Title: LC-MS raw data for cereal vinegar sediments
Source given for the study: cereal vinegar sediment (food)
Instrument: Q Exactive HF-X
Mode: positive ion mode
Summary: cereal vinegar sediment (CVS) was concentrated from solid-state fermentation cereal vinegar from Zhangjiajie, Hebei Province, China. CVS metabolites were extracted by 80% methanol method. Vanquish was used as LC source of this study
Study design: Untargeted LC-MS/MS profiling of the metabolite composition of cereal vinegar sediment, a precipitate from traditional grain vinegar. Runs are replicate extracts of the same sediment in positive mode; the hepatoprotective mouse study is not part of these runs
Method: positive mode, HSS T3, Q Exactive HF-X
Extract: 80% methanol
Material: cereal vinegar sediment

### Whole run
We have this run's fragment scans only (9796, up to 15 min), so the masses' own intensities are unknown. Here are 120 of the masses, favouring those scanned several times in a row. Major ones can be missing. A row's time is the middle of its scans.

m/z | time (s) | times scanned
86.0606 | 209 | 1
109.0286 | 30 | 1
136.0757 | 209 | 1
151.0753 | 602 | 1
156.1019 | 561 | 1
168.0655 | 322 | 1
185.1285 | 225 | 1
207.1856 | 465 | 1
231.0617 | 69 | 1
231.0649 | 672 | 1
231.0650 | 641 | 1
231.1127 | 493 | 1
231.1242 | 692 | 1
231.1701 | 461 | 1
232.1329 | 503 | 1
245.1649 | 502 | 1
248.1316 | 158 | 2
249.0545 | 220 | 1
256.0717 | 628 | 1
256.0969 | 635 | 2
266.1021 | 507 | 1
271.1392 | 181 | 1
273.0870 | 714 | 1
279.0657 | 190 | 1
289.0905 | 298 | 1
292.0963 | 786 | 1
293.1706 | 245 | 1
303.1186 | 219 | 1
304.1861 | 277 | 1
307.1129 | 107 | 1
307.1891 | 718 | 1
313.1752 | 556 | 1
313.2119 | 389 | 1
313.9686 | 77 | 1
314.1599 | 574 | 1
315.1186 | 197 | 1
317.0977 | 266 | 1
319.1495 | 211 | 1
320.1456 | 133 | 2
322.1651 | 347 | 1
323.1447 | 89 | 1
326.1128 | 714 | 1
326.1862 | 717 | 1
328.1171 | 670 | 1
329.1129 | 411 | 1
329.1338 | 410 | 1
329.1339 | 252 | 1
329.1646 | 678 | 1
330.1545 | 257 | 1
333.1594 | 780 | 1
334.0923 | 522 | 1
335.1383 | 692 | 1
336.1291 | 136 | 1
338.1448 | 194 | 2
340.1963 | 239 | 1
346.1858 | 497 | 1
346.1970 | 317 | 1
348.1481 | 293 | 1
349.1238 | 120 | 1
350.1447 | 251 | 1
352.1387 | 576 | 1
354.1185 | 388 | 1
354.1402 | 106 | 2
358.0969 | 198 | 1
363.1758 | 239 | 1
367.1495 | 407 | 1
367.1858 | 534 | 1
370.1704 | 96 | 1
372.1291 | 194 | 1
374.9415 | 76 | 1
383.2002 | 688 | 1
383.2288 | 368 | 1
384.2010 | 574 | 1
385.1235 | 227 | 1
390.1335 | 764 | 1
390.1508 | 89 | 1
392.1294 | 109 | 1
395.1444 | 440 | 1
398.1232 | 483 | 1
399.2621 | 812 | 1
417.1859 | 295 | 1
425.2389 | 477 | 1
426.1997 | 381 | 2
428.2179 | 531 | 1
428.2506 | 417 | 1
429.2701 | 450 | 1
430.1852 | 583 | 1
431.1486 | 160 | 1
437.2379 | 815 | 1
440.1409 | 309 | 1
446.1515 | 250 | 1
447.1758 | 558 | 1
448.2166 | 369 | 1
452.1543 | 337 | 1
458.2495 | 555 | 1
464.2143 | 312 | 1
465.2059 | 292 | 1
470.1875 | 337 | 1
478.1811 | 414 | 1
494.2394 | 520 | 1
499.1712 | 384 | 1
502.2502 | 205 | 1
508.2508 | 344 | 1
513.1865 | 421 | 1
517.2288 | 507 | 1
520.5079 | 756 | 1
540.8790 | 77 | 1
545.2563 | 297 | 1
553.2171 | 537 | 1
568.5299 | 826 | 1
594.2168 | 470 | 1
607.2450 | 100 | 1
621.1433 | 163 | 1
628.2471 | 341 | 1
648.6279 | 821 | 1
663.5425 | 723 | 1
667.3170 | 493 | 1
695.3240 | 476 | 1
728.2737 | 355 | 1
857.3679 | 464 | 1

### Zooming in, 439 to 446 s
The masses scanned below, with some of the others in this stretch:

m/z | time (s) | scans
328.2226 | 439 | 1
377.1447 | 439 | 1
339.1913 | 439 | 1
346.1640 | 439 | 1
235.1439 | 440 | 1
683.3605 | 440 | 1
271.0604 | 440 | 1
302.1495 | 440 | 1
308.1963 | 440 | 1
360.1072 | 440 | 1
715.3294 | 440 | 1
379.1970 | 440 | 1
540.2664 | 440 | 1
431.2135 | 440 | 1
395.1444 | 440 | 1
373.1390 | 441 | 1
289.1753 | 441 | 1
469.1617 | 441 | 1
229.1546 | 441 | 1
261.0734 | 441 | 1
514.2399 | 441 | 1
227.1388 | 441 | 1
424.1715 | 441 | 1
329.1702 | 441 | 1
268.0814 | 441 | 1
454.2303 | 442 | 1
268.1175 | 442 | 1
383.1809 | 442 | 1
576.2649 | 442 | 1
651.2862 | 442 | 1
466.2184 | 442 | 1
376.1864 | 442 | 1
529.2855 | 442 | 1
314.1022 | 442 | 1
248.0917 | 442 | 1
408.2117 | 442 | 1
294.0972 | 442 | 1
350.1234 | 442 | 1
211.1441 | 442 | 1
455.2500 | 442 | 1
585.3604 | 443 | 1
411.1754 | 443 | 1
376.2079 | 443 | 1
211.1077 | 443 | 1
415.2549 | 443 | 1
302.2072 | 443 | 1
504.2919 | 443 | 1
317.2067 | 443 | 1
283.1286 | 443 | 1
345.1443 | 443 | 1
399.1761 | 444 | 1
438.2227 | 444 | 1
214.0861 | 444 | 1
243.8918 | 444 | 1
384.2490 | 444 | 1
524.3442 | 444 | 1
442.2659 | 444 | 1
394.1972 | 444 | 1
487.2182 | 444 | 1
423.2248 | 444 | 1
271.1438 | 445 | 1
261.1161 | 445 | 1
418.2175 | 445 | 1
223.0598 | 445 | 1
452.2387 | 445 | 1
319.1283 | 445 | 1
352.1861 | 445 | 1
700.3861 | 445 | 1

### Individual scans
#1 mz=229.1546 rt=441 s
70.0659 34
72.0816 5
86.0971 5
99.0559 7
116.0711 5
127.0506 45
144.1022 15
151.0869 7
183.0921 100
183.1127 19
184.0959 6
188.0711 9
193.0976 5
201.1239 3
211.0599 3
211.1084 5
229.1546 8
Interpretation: Ion formula probably C11H21N2O3+.
Fragment ions: 70.0659 = C4H8N+ loss of C7H13NO3 | 72.0816 = C4H10N+ loss of C7H11NO3 | 86.0971 = C5H12N+ loss of C6H9NO3 | 99.0559 = C4H7N2O+ loss of C7H14O2 | 116.0711 = C5H10NO2+ loss of C6H11NO | 127.0506 = C5H7N2O2+ loss of C6H14O | 144.1022 = C7H14NO2+ loss of C4H7NO | 151.0869 = C8H11N2O+ | 183.1127 = C9H15N2O2+ loss of C2H6O | 229.1546 = C11H21N2O3+ (precursor)

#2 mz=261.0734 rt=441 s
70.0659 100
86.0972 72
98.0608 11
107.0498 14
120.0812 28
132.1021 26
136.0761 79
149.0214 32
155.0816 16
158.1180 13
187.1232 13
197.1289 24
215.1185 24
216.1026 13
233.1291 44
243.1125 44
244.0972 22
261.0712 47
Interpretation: Small ions: 107.0498 C7H7O+, 98.0608 C5H8NO+, 70.0659 C4H8N+.

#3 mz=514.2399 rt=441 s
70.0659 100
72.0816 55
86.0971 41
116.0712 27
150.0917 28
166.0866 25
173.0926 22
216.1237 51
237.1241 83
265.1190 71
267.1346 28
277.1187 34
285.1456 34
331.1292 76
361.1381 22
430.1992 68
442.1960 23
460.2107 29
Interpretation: Precursor loses 3 H2O to 460.2107. Small ions: 173.0926 C7H13N2O3+, 150.0917 C9H12NO+, 116.0712 C5H10NO2+, 86.0971 C5H12N+, 72.0816 C4H10N+, 70.0659 C4H8N+.

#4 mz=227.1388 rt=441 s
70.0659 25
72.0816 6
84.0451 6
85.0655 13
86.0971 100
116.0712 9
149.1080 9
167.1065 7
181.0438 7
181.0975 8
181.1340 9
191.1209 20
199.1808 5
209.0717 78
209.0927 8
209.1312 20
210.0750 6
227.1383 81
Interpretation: C11H19N2O3+; most likely C11H18N2O3 as [M+H]+. No structure assigned.
Fragment ions: 70.0659 = C4H8N+ loss of C7H11NO3 | 72.0816 = C4H10N+ loss of C7H9NO3 | 84.0451 = C4H6NO+ loss of C7H13NO2 | 85.0655 = C5H9O+ loss of C6H10N2O2 | 86.0971 = C5H12N+ loss of C6H7NO3 | 116.0712 = C5H10NO2+ loss of C6H9NO | 149.1080 = C9H13N2+ loss of C2H6O3 | 167.1065 = C10H15O2+ loss of CH4N2O | 181.0975 = C9H13N2O2+ loss of C2H6O | 181.1340 = C10H17N2O+ loss of CH2O2 | 227.1383 = C11H19N2O3+ (precursor)

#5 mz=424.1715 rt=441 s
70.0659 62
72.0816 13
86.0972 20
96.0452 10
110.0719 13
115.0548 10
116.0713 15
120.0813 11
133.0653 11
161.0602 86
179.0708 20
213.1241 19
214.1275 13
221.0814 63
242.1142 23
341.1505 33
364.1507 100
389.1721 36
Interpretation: Ranked ion formulas (unconfirmed): C19H26N3O8+ 0.56. The first would be C19H25N3O8 as [M+H]+. If C19H26N3O8+: fragment formulas: 364.1507 C17H22N3O6+, 242.1142 C10H16N3O4+, 221.0814 C12H13O4+, 213.1241 C10H17N2O3+, 179.0708 C10H11O3+, 161.0602 C10H9O2+, 133.0653 C9H9O+, 120.0813 C8H10N+, 116.0713 C5H10NO2+, 115.0548 C9H7+, 110.0719 C5H8N3+, 96.0452 C5H6NO+, 86.0972 C5H12N+, 72.0816 C4H10N+, 70.0659 C4H8N+.

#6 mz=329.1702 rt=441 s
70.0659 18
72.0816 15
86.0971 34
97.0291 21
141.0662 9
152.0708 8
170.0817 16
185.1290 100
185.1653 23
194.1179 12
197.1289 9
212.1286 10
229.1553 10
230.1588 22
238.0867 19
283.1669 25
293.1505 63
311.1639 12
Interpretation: The ion is C15H25N2O6+.
Fragment ions: 70.0659 = C4H8N+ | 72.0816 = C4H10N+ | 86.0971 = C5H12N+ | 97.0291 = C5H5O2+ | 141.0662 = C6H9N2O2+ loss of C9H16O4 | 152.0708 = C8H10NO2+ loss of C7H15NO4 | 170.0817 = C8H12NO3+ loss of C7H13NO3 | 185.1290 = C9H17N2O2+ loss of C6H8O4 | 185.1653 = C10H21N2O+ loss of C5H4O5 | 194.1179 = C11H16NO2+ loss of C4H9NO4 | 197.1289 = C10H17N2O2+ loss of C5H8O4 | 212.1286 = C11H18NO3+ loss of C4H7NO3 | 229.1553 = C11H21N2O3+ loss of C4H4O3 | 283.1669 = C14H23N2O4+ loss of CH2O2 | 293.1505 = C15H21N2O4+ loss of 2 H2O

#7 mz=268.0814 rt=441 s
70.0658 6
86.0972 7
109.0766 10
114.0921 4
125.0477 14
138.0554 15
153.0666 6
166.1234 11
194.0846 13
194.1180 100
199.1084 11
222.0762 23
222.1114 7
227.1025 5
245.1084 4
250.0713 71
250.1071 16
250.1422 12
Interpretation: C12H14NO6+; most likely C12H13NO6 as [M+H]+. No structure assigned.

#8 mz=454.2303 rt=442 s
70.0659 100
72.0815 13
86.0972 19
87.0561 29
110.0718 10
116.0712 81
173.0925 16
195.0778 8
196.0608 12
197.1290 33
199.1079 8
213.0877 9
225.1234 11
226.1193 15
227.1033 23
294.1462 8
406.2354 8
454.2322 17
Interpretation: Small ions: 173.0925 C7H13N2O3+, 116.0712 C5H10NO2+, 110.0718 C5H8N3+, 87.0561 C3H7N2O+, 86.0972 C5H12N+, 72.0815 C4H10N+, 70.0659 C4H8N+.

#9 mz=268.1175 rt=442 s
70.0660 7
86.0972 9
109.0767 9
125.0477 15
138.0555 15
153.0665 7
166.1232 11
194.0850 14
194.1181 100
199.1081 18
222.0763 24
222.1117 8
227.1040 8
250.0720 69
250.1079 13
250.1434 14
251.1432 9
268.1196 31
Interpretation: C13H18NO5+; most likely C13H17NO5 as [M+H]+. No structure assigned.
Fragment ions: 70.0660 = C4H8N+ loss of C9H10O5 | 86.0972 = C5H12N+ loss of C8H6O5 | 125.0477 = C6H7NO2+• | 138.0555 = C7H8NO2+ loss of C6H10O3 | 166.1232 = C10H16NO+ loss of C3H2O4 | 194.1181 = C11H16NO2+ loss of C2H2O3 | 222.0763 = C11H12NO4+ loss of C2H6O | 250.1079 = C13H16NO4+ loss of H2O | 268.1196 = C13H18NO5+ (precursor)

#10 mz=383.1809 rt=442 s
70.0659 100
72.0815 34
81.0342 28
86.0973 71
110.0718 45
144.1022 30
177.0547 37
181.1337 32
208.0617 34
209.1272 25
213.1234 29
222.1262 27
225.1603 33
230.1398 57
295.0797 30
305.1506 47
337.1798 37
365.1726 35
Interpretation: Ion formula probably C18H27N2O7+. Another ion of the same compound would help confirm this.
Fragment ions: 70.0659 = C4H8N+ | 72.0815 = C4H10N+ | 81.0342 = C5H5O+ | 86.0973 = C5H12N+ | 144.1022 = C7H14NO2+ | 177.0547 = C10H9O3+ | 181.1337 = C10H17N2O+ | 208.0617 = C10H10NO4+ loss of C8H17NO3 | 213.1234 = C10H17N2O3+ loss of C8H10O4 | 222.1262 = C13H18O3+• | 225.1603 = C12H21N2O2+ loss of C6H6O5 | 230.1398 = C11H20NO4+ loss of C7H7NO3 | 305.1506 = C16H21N2O4+ loss of C2H6O3 | 365.1726 = C18H25N2O6+ loss of H2O

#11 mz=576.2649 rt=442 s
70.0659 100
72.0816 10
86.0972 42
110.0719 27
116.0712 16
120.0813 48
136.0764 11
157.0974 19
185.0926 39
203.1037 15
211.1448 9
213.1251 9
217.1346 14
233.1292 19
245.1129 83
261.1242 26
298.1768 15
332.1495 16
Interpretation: C27H38N5O9+; most likely C27H37N5O9 as [M+H]+. No structure assigned.
Fragment ions: 70.0659 = C4H8N+ | 72.0816 = C4H10N+ | 86.0972 = C5H12N+ | 110.0719 = C5H8N3+ | 116.0712 = C5H10NO2+ | 120.0813 = C8H10N+ | 136.0764 = C8H10NO+ | 157.0974 = C7H13N2O2+ | 185.0926 = C8H13N2O3+ | 203.1037 = C8H15N2O4+ | 211.1448 = C11H19N2O2+ | 213.1251 = C10H17N2O3+ | 217.1346 = C13H17N2O+ | 233.1292 = C13H17N2O2+ | 245.1129 = C8H15N5O4+• | 261.1242 = C14H17N2O3+ | 298.1768 = C14H24N3O4+

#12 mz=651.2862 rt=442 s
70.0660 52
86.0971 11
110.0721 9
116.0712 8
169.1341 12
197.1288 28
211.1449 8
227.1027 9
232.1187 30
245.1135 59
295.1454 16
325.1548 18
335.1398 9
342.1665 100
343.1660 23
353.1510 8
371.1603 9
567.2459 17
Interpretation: Small ions: 169.1341 C9H17N2O+, 116.0712 C5H10NO2+, 110.0721 C5H8N3+, 86.0971 C5H12N+, 70.0660 C4H8N+.

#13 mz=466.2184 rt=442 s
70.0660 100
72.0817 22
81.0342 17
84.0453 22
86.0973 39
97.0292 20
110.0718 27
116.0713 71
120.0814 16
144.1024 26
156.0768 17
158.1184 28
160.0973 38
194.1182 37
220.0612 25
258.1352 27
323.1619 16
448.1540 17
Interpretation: Ranked ion formulas (unconfirmed): C22H32N3O8+ 0.58. The first would be C22H31N3O8 as [M+H]+. If C22H32N3O8+: peaks explained: 323.1619 C16H23N2O5+, 258.1352 C12H20NO5+, 220.0612 C11H10NO4+, 194.1182 C11H16NO2+, 160.0973 C7H14NO3+, 158.1184 C8H16NO2+, 156.0768 C6H10N3O2+, 144.1024 C7H14NO2+, 120.0814 C8H10N+, 116.0713 C5H10NO2+, 110.0718 C5H8N3+, 97.0292 C5H5O2+, 86.0973 C5H12N+, 84.0453 C4H6NO+, 81.0342 C5H5O+, 72.0817 C4H10N+, 70.0660 C4H8N+.

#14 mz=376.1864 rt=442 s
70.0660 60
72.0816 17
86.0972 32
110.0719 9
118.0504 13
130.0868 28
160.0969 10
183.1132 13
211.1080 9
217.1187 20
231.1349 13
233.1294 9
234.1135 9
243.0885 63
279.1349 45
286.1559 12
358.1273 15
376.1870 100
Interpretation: Ion formula probably C19H26N3O5+.
Candidates for C19H25N3O5 [M+H]+, with the chance of each: Pro-Tyr-Pro, O=C(NC(Cc1ccc(O)cc1)C(=O)N1CCCC1C(=O)O)C1CCCN1 (0.09) | Pro-Pro-Tyr, O=C(O)C(Cc1ccc(O)cc1)NC(=O)C1CCCN1C(=O)C1CCCN1 (0.09) | O=C(O)C(Cc1ccccc1)NC(=O)C1CC(O)CN1C(=O)C1CCCN1 (in silico) (0.04) | other (0.78)
Fragment ions: 70.0660 = C4H8N+ | 72.0816 = C4H10N+ | 86.0972 = C5H12N+ | 110.0719 = C5H8N3+ | 118.0504 = C4H8NO3+ | 130.0868 = C6H12NO2+ | 160.0969 = C7H14NO3+ | 183.1132 = C9H15N2O2+ loss of C10H11NO3 | 211.1080 = C10H15N2O3+ loss of C9H11NO2 | 217.1187 = C9H17N2O4+ loss of C10H9NO | 231.1349 = C10H19N2O4+ loss of C9H7NO | 233.1294 = C13H17N2O2+ loss of C6H9NO3 | 234.1135 = C13H16NO3+ loss of C6H10N2O2 | 279.1349 = C14H19N2O4+ loss of C5H7NO | 286.1559 = C16H20N3O2+ loss of C3H6O3 | 376.1870 = C19H26N3O5+ (precursor)

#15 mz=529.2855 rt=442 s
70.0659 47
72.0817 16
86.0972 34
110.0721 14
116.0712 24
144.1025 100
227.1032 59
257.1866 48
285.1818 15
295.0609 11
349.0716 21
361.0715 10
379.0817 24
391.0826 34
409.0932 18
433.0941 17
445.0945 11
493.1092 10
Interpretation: Small ions: 144.1025 C7H14NO2+, 116.0712 C5H10NO2+, 110.0721 C5H8N3+, 86.0972 C5H12N+, 72.0817 C4H10N+, 70.0659 C4H8N+.

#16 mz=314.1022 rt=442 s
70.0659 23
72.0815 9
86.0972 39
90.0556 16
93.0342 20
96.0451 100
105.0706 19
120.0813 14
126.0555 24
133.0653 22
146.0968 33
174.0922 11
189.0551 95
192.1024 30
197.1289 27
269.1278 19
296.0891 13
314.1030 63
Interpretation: Ion formula probably C17H16NO5+.
Fragment ions: 70.0659 = C4H8N+ | 90.0556 = C3H8NO2+ | 93.0342 = C6H5O+ | 96.0451 = C5H6NO+ | 105.0706 = C8H9+ | 120.0813 = C8H10N+ loss of C9H6O5 | 126.0555 = C6H8NO2+ loss of C11H8O3 | 133.0653 = C9H9O+ loss of C8H7NO4 | 146.0968 = C10H12N+ loss of C7H4O5 | 174.0922 = C11H12NO+ loss of C6H4O4 | 189.0551 = C11H9O3+ loss of C6H7NO2 | 314.1030 = C17H16NO5+ (precursor)

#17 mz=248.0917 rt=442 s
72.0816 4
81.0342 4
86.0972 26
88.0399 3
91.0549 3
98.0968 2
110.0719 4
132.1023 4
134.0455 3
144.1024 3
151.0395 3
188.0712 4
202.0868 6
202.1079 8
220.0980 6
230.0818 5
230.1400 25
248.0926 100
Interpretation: Ion formula probably C13H14NO4+. Possibly formed in the source.

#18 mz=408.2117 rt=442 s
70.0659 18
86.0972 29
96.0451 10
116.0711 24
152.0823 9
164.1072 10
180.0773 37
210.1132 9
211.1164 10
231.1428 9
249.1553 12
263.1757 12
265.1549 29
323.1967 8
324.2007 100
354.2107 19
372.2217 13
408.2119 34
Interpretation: Ion formula probably C20H30N3O6+. This scan alone may not settle the call.
Fragment ions: 70.0659 = C4H8N+ | 86.0972 = C5H12N+ | 96.0451 = C5H6NO+ | 116.0711 = C5H10NO2+ | 152.0823 = C7H10N3O+ | 164.1072 = C10H14NO+ | 180.0773 = C8H10N3O2+ | 210.1132 = C11H16NO3+ loss of C9H14N2O3 | 263.1757 = C15H23N2O2+ loss of C5H7NO4 | 265.1549 = C14H21N2O3+ loss of C6H9NO3 | 408.2119 = C20H30N3O6+ (precursor)

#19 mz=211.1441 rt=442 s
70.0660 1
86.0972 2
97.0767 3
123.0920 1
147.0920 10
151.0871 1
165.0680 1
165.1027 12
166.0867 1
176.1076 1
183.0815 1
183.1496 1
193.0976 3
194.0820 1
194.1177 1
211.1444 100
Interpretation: The ion is C11H19N2O2+. Possibly formed in the source.
Fragment ions: 70.0660 = C4H8N+ loss of C7H11NO2 | 86.0972 = C5H12N+ loss of C6H7NO2 | 97.0767 = C5H9N2+ loss of C6H10O2 | 123.0920 = C7H11N2+ loss of C4H8O2 | 147.0920 = C9H11N2+ | 151.0871 = C8H11N2O+ loss of C3H8O | 165.1027 = C9H13N2O+ loss of C2H6O | 166.0867 = C9H12NO2+ loss of C2H7N | 176.1076 = C11H14NO+ loss of H2O + NH3 | 183.1496 = C10H19N2O+ loss of CO | 194.1177 = C11H16NO2+ loss of NH3 | 211.1444 = C11H19N2O2+ (precursor)

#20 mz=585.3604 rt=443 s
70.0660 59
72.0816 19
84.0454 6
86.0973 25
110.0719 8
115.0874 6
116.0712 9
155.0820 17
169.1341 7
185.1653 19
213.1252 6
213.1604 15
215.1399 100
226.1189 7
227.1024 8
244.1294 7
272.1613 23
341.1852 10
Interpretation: C27H49N6O8+; most likely C27H48N6O8 as [M+H]+. No structure assigned. Likely class: Polypeptides.
Fragment ions: 70.0660 = C4H8N+ | 72.0816 = C4H10N+ | 84.0454 = C4H6NO+ | 86.0973 = C5H12N+ | 110.0719 = C5H8N3+ | 115.0874 = C5H11N2O+ | 116.0712 = C5H10NO2+ | 155.0820 = C7H11N2O2+ | 169.1341 = C9H17N2O+ | 185.1653 = C10H21N2O+ | 213.1252 = C10H17N2O3+ | 213.1604 = C11H21N2O2+ | 215.1399 = C10H19N2O3+ | 226.1189 = C10H16N3O3+ | 244.1294 = C10H18N3O4+ | 272.1613 = C12H22N3O4+ | 341.1852 = C17H27NO6+•

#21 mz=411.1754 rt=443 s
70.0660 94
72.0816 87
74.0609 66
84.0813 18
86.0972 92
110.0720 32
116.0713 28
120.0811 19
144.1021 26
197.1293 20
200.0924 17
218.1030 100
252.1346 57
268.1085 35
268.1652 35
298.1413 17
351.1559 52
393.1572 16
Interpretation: Precursor loses C2H4O2 to 351.1559. Small ions: 120.0811 C8H10N+, 116.0713 C5H10NO2+, 110.0720 C5H8N3+, 86.0972 C5H12N+, 84.0813 C5H10N+, 74.0609 C3H8NO+, 72.0816 C4H10N+, 70.0660 C4H8N+.

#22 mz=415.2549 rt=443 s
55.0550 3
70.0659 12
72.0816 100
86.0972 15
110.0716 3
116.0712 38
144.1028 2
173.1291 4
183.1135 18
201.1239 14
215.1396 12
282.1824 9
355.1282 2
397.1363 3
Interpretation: C19H35N4O6+; most likely C19H34N4O6 as [M+H]+. No structure assigned. Likely class: Polypeptides.
Candidates for C19H34N4O6 [M+H]+, with the chance of each: CCC(C)C(N)C(=O)NC(CO)C(=O)NC(C(=O)N1CCCC1C(=O)O)C(C)C (in silico) (0.16) | other (0.84)
Fragment ions: 70.0659 = C4H8N+ | 72.0816 = C4H10N+ | 86.0972 = C5H12N+ | 116.0712 = C5H10NO2+ | 183.1135 = C9H15N2O2+ | 201.1239 = C9H17N2O3+ | 215.1396 = C10H19N2O3+ | 282.1824 = C14H24N3O3+ loss of C5H11NO3

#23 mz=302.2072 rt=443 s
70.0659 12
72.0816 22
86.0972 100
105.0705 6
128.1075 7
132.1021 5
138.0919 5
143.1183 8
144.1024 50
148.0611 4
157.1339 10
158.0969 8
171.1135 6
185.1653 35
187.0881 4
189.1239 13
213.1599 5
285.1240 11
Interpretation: C14H28N3O4+; most likely C14H27N3O4 as [M+H]+. No structure assigned.
Fragment ions: 70.0659 = C4H8N+ | 72.0816 = C4H10N+ | 86.0972 = C5H12N+ | 105.0705 = C8H9+ | 128.1075 = C7H14NO+ loss of C7H14N2O3 | 132.1021 = C6H14NO2+ loss of C8H14N2O2 | 138.0919 = C8H12NO+ loss of C6H16N2O3 | 143.1183 = C7H15N2O+ loss of C7H13NO3 | 144.1024 = C7H14NO2+ loss of C7H14N2O2 | 148.0611 = C5H10NO4+ loss of C9H18N2 | 157.1339 = C8H17N2O+ loss of C6H11NO3 | 158.0969 = C11H12N+ | 171.1135 = C8H15N2O2+ loss of C6H13NO2 | 185.1653 = C10H21N2O+ loss of C4H7NO3 | 189.1239 = C8H17N2O3+ loss of C6H11NO | 213.1599 = C11H21N2O2+ loss of C3H7NO2

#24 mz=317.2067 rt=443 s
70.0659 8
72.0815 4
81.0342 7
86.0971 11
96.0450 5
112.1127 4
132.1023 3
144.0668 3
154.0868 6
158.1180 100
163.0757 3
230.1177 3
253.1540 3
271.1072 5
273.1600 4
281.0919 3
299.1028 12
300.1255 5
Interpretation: C15H29N2O5+; most likely C15H28N2O5 as [M+H]+. No structure assigned. Likely class: Carboxylic acids and derivatives.
Fragment ions: 70.0659 = C4H8N+ | 72.0815 = C4H10N+ | 81.0342 = C5H5O+ | 86.0971 = C5H12N+ | 96.0450 = C5H6NO+ | 112.1127 = C7H14N+ | 154.0868 = C8H12NO2+ loss of C7H17NO3 | 158.1180 = C8H16NO2+ loss of C7H13NO3

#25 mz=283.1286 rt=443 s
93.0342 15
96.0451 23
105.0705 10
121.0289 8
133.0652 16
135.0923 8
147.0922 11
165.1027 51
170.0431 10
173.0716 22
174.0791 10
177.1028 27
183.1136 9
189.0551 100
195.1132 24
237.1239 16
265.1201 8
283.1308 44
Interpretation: The ion is C13H19N2O5+.
Fragment ions: 93.0342 = C6H5O+ loss of C7H14N2O4 | 96.0451 = C5H6NO+ loss of C8H13NO4 | 105.0705 = C8H9+ loss of C5H10N2O5 | 121.0289 = C7H5O2+ loss of C6H14N2O3 | 133.0652 = C9H9O+ loss of C4H10N2O4 | 135.0923 = C8H11N2+ loss of C5H8O5 | 147.0922 = C9H11N2+ loss of C4H8O5 | 165.1027 = C9H13N2O+ loss of C4H6O4 | 173.0716 = C10H9N2O+ | 177.1028 = C10H13N2O+ loss of C3H6O4 | 183.1136 = C9H15N2O2+ loss of C4H4O3 | 189.0551 = C11H9O3+ | 195.1132 = C10H15N2O2+ loss of C3H4O3 | 237.1239 = C12H17N2O3+ loss of CH2O2 | 265.1201 = C13H17N2O4+ loss of H2O | 283.1308 = C13H19N2O5+ (precursor)

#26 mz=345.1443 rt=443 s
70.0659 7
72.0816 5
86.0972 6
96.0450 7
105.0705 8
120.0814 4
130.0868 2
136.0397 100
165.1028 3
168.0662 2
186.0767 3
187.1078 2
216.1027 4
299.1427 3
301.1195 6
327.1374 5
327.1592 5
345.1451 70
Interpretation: C18H21N2O5+; most likely C18H20N2O5 as [M+H]+. No structure assigned.
Fragment ions: 70.0659 = C4H8N+ | 72.0816 = C4H10N+ | 86.0972 = C5H12N+ | 96.0450 = C5H6NO+ | 105.0705 = C8H9+ | 136.0397 = C7H6NO2+ | 216.1027 = C13H14NO2+ loss of C5H7NO3 | 301.1195 = C16H17N2O4+ loss of C2H4O | 345.1451 = C18H21N2O5+ (precursor)

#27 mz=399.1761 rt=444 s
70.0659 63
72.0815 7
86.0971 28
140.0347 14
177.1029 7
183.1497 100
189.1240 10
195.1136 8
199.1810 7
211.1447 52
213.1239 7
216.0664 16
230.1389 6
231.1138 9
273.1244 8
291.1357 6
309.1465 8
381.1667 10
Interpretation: Level 4: C18H26N2O8 | [M+H]+.
Fragment ions: 70.0659 = C4H8N+ | 72.0815 = C4H10N+ | 86.0971 = C5H12N+ | 140.0347 = C6H6NO3+ | 177.1029 = C10H13N2O+ | 183.1497 = C10H19N2O+ | 189.1240 = C8H17N2O3+ | 195.1136 = C10H15N2O2+ | 199.1810 = C11H23N2O+ loss of C7H4O7 | 211.1447 = C11H19N2O2+ loss of C7H8O6 | 213.1239 = C10H17N2O3+ loss of C8H10O5 | 216.0664 = C12H10NO3+ | 230.1389 = C11H20NO4+ loss of C7H7NO4 | 231.1138 = C13H15N2O2+ loss of C5H12O6 | 273.1244 = C15H17N2O3+ | 291.1357 = C15H19N2O4+ loss of C3H8O4 | 309.1465 = C15H21N2O5+ loss of C3H6O3 | 381.1667 = C18H25N2O7+ loss of H2O

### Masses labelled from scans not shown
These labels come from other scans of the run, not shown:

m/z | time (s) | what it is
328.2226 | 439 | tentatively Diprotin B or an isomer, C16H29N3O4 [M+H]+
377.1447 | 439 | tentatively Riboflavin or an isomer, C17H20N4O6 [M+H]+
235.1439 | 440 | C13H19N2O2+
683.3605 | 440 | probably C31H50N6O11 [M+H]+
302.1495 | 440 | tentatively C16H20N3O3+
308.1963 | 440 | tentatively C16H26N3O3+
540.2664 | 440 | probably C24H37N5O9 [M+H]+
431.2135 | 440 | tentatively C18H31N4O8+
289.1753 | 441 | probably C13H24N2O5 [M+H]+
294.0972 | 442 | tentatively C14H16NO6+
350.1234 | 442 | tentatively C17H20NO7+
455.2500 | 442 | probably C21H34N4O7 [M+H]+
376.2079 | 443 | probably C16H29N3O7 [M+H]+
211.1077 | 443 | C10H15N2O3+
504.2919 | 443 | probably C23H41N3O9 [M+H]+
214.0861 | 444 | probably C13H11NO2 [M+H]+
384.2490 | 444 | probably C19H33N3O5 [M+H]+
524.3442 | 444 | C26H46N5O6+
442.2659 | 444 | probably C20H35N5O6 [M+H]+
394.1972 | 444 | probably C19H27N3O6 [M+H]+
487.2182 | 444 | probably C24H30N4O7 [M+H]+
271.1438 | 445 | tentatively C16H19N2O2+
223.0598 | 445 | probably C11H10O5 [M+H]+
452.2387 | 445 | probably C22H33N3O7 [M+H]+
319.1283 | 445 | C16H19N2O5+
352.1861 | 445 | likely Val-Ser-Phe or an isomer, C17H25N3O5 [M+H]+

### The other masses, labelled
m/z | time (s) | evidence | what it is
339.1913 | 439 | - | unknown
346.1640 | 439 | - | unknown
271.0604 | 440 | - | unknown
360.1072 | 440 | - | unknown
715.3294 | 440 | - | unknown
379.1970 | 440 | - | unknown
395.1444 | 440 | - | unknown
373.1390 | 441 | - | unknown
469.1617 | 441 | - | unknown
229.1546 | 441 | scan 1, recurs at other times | tentatively C11H21N2O3+ (perhaps background, or a peak's tail)
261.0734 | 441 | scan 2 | unknown
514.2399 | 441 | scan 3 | unknown
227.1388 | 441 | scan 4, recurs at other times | probably C11H18N2O3 [M+H]+ (perhaps background, or a peak's tail)
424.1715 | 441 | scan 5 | unknown
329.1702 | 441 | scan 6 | C15H25N2O6+
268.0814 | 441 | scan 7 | probably C12H13NO6 [M+H]+
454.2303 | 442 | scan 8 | unknown
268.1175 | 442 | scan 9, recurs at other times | probably C13H17NO5 [M+H]+ (perhaps background, or a peak's tail)
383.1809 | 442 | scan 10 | tentatively C18H27N2O7+
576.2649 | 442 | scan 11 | probably C27H37N5O9 [M+H]+
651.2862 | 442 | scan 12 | unknown
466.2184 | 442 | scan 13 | unknown
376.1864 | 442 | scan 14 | tentatively C19H26N3O5+
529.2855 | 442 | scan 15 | unknown
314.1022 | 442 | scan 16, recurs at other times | tentatively C17H16NO5+ (perhaps background, or a peak's tail)
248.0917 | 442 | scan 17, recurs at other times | tentatively C13H14NO4+ (perhaps background, or a peak's tail)
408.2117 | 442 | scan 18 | tentatively C20H30N3O6+
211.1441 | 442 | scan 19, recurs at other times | C11H19N2O2+ (perhaps background, or a peak's tail)
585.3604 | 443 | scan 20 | probably C27H48N6O8 [M+H]+
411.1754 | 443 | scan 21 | unknown
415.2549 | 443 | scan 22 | probably C19H34N4O6 [M+H]+
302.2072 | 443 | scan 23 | probably C14H27N3O4 [M+H]+
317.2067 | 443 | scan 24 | probably C15H28N2O5 [M+H]+
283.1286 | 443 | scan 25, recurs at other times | C13H19N2O5+ (perhaps background, or a peak's tail)
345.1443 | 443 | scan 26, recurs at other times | probably C18H20N2O5 [M+H]+ (perhaps background, or a peak's tail)
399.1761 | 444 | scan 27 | probably C18H26N2O8 [M+H]+
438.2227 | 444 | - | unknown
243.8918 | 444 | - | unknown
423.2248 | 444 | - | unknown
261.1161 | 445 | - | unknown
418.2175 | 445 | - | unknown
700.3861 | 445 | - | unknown